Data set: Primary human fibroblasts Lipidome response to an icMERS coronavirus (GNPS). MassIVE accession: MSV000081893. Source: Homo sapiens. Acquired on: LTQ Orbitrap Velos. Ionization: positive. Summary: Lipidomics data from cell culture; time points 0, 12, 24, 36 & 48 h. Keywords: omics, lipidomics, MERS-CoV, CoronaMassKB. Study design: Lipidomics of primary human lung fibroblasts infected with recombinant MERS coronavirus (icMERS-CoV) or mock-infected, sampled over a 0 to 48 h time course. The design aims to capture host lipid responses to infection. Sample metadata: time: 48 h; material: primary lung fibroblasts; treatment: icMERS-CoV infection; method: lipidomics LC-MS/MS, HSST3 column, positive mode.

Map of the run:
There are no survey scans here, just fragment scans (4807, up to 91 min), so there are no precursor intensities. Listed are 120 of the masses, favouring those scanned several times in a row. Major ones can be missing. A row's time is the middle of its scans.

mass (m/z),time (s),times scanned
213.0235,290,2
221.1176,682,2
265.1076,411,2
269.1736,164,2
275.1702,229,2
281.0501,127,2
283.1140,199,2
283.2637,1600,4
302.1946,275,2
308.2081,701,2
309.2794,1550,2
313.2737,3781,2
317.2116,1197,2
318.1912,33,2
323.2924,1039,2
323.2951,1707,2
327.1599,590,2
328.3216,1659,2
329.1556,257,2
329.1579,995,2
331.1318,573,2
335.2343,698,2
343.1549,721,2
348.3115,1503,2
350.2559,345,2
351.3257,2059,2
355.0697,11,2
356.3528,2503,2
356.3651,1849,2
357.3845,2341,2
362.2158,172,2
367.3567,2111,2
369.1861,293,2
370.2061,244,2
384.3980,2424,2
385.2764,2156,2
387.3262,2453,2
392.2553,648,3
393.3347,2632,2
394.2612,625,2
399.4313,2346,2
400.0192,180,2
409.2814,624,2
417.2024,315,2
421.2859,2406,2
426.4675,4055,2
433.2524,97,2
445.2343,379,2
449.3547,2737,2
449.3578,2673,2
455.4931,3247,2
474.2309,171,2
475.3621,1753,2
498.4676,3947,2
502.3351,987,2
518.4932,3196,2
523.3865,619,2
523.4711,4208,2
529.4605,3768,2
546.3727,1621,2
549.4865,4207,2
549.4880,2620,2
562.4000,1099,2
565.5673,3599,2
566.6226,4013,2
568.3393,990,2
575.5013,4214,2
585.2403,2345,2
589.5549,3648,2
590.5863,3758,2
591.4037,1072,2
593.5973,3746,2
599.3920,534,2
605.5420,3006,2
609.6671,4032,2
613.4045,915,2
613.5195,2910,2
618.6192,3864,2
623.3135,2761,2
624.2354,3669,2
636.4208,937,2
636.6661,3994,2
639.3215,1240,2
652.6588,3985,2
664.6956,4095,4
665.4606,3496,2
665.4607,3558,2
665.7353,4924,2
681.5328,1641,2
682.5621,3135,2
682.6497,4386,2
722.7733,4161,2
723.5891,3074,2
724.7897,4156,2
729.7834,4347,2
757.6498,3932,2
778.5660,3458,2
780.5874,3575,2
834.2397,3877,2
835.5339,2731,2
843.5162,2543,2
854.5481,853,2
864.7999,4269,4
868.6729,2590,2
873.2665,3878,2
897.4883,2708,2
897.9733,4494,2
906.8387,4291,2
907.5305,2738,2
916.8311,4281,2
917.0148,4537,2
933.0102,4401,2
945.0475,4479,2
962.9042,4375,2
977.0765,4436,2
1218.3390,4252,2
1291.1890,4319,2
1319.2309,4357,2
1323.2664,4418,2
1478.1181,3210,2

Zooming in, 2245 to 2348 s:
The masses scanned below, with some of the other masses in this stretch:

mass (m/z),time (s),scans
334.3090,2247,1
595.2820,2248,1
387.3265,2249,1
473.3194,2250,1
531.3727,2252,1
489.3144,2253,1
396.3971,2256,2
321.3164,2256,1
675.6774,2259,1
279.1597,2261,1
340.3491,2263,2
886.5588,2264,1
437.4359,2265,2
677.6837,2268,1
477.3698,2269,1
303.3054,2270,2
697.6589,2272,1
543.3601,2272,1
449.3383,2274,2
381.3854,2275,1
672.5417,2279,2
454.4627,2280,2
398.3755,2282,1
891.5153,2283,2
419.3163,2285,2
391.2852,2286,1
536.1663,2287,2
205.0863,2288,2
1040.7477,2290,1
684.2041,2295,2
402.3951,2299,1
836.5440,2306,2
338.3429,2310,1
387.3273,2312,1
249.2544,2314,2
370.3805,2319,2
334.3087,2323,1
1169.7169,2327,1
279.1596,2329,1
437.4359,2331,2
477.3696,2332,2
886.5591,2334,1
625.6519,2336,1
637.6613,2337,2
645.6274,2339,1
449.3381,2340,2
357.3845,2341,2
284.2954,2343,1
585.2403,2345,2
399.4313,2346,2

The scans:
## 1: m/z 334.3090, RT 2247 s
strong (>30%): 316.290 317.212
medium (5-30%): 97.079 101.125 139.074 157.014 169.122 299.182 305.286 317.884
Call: Tentative composition C22H40NO+. A better scan would help confirm this. Some main peaks are unassigned, so the spectrum may be mixed.

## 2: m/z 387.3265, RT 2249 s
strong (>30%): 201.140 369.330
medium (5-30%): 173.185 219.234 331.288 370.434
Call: Tentative composition C24H44NaO2+. This ion alone may not settle the call. Some main peaks are unassigned, so the spectrum may be mixed.

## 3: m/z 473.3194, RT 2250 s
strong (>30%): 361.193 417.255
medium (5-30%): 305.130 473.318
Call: Ion C29H46O3P+, likely [M+H]+ of C29H45O3P; structure open. (p = 0.70). Likely class: Benzene and substituted derivatives.
Peaks:
m/z 473.318 C29H46O3P+ (precursor)
m/z 417.255 C25H38O3P+
m/z 361.193 C21H30O3P+
m/z 305.130 C17H22O3P+

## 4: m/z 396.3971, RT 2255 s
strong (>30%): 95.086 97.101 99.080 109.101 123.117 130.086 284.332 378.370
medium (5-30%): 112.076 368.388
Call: By mass alone: 123.117 C9H15+, 109.101 C8H13+, 97.101 C7H13+, 95.086 C7H11+. No formula scored well. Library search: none.

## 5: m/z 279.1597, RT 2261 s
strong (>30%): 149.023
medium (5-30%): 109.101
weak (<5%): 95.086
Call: Ion C16H23O4+, likely [M+H]+ of C16H22O4; structure open. (p = 0.95). Likely class: Benzene and substituted derivatives.
Peaks:
m/z 149.023 C8H5O3+
m/z 109.101 C8H13+
m/z 95.086 C7H11+

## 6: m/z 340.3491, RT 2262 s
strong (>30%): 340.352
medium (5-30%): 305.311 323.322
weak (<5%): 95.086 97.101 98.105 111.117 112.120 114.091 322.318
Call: Neutral losses: NH3 to 323.322, H2O + NH3 to 305.311. By mass alone: 111.117 C8H15+, 97.101 C7H13+, 95.086 C7H11+. No formula scored well. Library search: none.

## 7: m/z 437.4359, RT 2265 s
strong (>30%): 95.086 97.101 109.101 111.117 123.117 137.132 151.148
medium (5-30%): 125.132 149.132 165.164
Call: Ion C29H57O2+, likely [M+H]+ of C29H56O2; structure open. (p = 0.86).
Peaks:
m/z 165.164 C12H21+
m/z 151.148 C11H19+
m/z 149.132 C11H17+
m/z 137.132 C10H17+
m/z 125.132 C9H17+
m/z 123.117 C9H15+
m/z 111.117 C8H15+
m/z 109.101 C8H13+
m/z 97.101 C7H13+
m/z 95.086 C7H11+

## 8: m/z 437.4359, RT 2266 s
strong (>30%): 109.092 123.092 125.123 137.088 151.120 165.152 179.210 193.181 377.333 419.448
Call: The ion is C29H57O2+. A better scan would help confirm this. Some main peaks are unassigned, so the spectrum may be mixed.

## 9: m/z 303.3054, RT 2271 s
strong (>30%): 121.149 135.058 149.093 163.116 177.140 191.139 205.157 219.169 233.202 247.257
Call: The ion is C22H39+. A better scan would help confirm this. Some main peaks are unassigned, so the spectrum may be mixed.

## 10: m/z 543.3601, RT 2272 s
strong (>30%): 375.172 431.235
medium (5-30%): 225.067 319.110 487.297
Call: Ion C33H52O4P+, likely [M+H]+ of C33H51O4P; structure open. (p = 0.90).
Peaks:
m/z 487.297 C29H44O4P+
m/z 431.235 C25H36O4P+
m/z 375.172 C21H28O4P+
m/z 319.110 C17H20O4P+
m/z 225.067 C11H14O3P+

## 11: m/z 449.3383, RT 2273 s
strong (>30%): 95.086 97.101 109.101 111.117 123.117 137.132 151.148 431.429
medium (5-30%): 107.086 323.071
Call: By mass alone: 137.132 C10H17+, 123.117 C9H15+, 111.117 C8H15+, 109.101 C8H13+, 107.086 C8H11+, 97.101 C7H13+, 95.086 C7H11+. Candidate ion formulas, none certain: C26H45N2O4+, score 0.38. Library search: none.

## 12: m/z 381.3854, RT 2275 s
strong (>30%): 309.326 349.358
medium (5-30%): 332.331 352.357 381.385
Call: Tentative composition C24H49N2O+. A better scan would help confirm this. (p = 0.70).
Peaks:
m/z 381.385 C24H49N2O+ (precursor)
m/z 352.357 C23H46NO+
m/z 349.358 C23H45N2+
m/z 332.331 C23H42N+
m/z 309.326 C20H41N2+

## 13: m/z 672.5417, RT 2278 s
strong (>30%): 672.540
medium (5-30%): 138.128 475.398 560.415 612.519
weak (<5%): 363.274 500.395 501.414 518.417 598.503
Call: Likely inorganic or metal-containing ion. A better scan would help confirm this. (p = 0.78)

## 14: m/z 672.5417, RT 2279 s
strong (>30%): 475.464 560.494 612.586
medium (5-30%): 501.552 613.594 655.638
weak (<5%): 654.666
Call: Likely inorganic or metal-containing ion. A better scan would help confirm this. (p = 0.78)

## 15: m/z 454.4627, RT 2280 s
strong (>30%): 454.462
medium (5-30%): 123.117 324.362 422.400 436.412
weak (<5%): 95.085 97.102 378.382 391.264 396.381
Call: Tentative composition C29H60NO2+. (p = 0.83).
Peaks:
m/z 454.462 C29H60NO2+ (precursor)
m/z 396.381 C25H50NO2+
m/z 324.362 C22H46N+
m/z 123.117 C9H15+
m/z 97.102 C7H13+
m/z 95.085 C7H11+

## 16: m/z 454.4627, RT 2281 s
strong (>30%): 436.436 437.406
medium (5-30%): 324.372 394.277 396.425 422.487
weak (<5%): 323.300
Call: Tentative composition C29H60NO2+. A better scan would help confirm this. Some main peaks are unassigned, so the spectrum may be mixed.

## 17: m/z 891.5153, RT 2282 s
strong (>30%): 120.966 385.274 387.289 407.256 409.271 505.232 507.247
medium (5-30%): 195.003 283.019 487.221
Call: Ion C50H77NaO10P+, likely [M+Na]+ of C50H77O10P; structure open. (p = 0.80). Likely class: Glycerophospholipids.
Peaks:
m/z 283.019 C6H13NaO9P+
m/z 195.003 C3H9NaO6P+

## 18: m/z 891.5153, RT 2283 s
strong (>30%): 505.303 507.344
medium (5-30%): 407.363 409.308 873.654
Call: Tentative composition C50H77NaO10P+. A better scan would help confirm this.

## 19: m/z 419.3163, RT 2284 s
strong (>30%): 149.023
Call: Ion C26H43O4+, likely [M+H]+ of C26H42O4; structure open. (p = 0.97). Likely class: Benzene and substituted derivatives.
Peaks:
m/z 149.023 C8H5O3+

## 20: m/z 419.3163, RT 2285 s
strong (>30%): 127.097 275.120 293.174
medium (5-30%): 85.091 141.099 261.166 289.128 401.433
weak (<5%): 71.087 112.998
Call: The ion is C26H43O4+. A better scan would help confirm this. Some main peaks are unassigned, so the spectrum may be mixed.

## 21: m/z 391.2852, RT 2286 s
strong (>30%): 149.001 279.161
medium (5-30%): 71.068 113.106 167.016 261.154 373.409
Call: Tentative composition C24H39O4+. A better scan would help confirm this. Some main peaks are unassigned, so the spectrum may be mixed.

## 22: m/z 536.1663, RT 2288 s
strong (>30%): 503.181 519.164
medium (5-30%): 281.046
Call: Likely siloxane background ion. A better scan would help confirm this. (p = 0.93)

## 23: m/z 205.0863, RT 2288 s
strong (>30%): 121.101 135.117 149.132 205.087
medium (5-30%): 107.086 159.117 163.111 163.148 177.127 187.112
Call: The ion is C12H13O3+.

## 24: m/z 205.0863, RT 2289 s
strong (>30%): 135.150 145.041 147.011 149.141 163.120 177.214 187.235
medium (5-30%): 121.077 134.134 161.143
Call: The ion is C12H13O3+. A better scan would help confirm this. Some main peaks are unassigned, so the spectrum may be mixed.

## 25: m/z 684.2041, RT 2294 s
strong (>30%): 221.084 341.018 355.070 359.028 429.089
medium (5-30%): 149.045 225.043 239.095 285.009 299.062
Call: Likely siloxane background ion. (p = 0.95)

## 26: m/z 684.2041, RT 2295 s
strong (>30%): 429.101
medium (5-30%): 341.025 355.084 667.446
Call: Likely siloxane background ion. A better scan would help confirm this. (p = 0.93)

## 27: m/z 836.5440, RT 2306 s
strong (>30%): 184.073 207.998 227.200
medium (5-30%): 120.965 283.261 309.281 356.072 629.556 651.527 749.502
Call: Tentatively the lipid PS 40:6 (C46H78NO10P, [M+H]+). (p = 0.67).
Peaks:
m/z 309.281 C20H37O2+
m/z 283.261 C18H35O2+
m/z 227.200 C14H27O2+
m/z 184.073 C5H15NO4P+

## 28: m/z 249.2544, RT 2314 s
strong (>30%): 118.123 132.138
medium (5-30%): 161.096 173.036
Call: By mass alone: 132.138 C7H18NO+, 118.123 C6H16NO+. No formula scored well. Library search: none.

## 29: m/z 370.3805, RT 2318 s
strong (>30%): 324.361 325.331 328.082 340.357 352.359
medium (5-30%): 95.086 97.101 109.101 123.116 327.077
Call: Tentative composition C22H48N3O+. A better scan would help confirm this.

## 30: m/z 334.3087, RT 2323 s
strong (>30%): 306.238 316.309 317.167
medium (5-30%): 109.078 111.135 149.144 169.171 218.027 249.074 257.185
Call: Tentative composition C22H40NO+. A better scan would help confirm this.

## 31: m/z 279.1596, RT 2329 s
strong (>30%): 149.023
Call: Ion C16H23O4+, likely [M+H]+ of C16H22O4; structure open. (p = 0.95). Likely class: Benzene and substituted derivatives.
Peaks:
m/z 149.023 C8H5O3+

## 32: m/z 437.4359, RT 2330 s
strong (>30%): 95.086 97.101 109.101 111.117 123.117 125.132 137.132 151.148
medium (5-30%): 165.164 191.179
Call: Ion C29H57O2+, likely [M+H]+ of C29H56O2; structure open. (p = 0.86).
Peaks:
m/z 191.179 C14H23+
m/z 165.164 C12H21+
m/z 151.148 C11H19+
m/z 137.132 C10H17+
m/z 125.132 C9H17+
m/z 123.117 C9H15+
m/z 111.117 C8H15+
m/z 109.101 C8H13+
m/z 97.101 C7H13+
m/z 95.086 C7H11+

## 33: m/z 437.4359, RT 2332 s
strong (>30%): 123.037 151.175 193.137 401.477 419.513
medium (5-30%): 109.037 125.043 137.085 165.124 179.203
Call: The ion is C29H57O2+. A better scan would help confirm this. Some main peaks are unassigned, so the spectrum may be mixed.

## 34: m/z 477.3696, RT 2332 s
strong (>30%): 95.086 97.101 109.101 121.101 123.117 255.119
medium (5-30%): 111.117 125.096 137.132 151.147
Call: By mass alone: 137.132 C10H17+, 123.117 C9H15+, 111.117 C8H15+, 109.101 C8H13+, 97.101 C7H13+, 95.086 C7H11+. No formula scored well. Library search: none.

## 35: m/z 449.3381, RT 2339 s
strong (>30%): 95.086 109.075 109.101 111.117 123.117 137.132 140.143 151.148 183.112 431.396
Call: By mass alone: 140.143 C9H18N+, 123.117 C9H15+, 111.117 C8H15+, 109.101 C8H13+, 95.086 C7H11+. Candidate ion formulas, none certain: C26H45N2O4+, score 0.41. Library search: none.

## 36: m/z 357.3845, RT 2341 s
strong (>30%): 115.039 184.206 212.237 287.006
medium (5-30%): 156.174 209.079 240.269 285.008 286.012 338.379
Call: By mass alone: 156.174 C10H22N+, 115.039 C5H7O3+. No formula scored well. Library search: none.

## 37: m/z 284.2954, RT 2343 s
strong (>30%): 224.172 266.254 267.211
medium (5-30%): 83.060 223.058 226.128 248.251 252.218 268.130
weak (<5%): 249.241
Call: Tentative composition C18H38NO+.

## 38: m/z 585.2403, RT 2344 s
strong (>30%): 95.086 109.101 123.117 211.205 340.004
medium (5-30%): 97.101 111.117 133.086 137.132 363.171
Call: By mass alone: 137.132 C10H17+, 123.117 C9H15+, 111.117 C8H15+, 109.101 C8H13+, 97.101 C7H13+, 95.086 C7H11+. No formula scored well. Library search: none.

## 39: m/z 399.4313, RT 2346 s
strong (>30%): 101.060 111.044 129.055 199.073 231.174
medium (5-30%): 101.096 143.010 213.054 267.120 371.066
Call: No formula scored well. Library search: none.

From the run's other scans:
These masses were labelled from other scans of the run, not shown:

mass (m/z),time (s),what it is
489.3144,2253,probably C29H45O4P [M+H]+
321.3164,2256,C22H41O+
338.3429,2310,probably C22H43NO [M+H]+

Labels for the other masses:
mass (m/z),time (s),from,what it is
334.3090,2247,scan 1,tentatively C22H40NO+ (the spectrum may be mixed)
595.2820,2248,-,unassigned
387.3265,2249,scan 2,tentatively C24H44NaO2+ (the spectrum may be mixed)
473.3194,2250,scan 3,probably C29H45O3P [M+H]+
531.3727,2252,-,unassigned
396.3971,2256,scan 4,unassigned
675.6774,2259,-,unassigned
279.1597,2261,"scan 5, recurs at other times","probably C16H22O4 [M+H]+ (perhaps background, or a peak's tail)"
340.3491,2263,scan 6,unassigned
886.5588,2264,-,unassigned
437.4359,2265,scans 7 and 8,probably C29H56O2 [M+H]+
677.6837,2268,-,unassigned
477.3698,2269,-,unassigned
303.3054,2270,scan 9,probably C22H39+ (the spectrum may be mixed)
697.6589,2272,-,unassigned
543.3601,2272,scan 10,probably C33H51O4P [M+H]+
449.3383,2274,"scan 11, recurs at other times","unassigned (perhaps background, or a peak's tail)"
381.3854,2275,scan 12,tentatively C24H49N2O+
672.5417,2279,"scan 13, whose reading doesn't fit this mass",unassigned
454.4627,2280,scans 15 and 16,tentatively C29H60NO2+
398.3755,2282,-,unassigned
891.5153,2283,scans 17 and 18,probably C50H77O10P [M+Na]+
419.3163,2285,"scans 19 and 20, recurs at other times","probably C26H42O4 [M+H]+ (perhaps background, or a peak's tail)"
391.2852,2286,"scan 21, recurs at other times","tentatively C24H39O4+ (the spectrum may be mixed) (perhaps background, or a peak's tail)"
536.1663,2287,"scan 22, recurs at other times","probably a siloxane background ion (perhaps background, or a peak's tail)"
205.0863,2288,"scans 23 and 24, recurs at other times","probably C12H13O3+ (perhaps background, or a peak's tail)"
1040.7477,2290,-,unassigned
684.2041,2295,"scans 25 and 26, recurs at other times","probably a siloxane background ion (perhaps background, or a peak's tail)"
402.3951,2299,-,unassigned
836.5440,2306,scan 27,"tentatively PS 40:6, C46H78NO10P [M+H]+"
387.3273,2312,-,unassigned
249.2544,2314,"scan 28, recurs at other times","unassigned (perhaps background, or a peak's tail)"
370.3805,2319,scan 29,tentatively C22H48N3O+
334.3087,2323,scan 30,tentatively C22H40NO+
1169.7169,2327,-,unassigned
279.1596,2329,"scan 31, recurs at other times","probably C16H22O4 [M+H]+ (perhaps background, or a peak's tail)"
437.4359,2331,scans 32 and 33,probably C29H56O2 [M+H]+
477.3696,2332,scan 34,unassigned
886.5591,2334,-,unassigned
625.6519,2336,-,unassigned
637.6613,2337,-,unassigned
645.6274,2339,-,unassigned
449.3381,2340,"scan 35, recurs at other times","unassigned (perhaps background, or a peak's tail)"
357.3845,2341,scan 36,unassigned
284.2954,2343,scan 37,tentatively C18H38NO+
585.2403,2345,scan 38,unassigned
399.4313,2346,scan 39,unassigned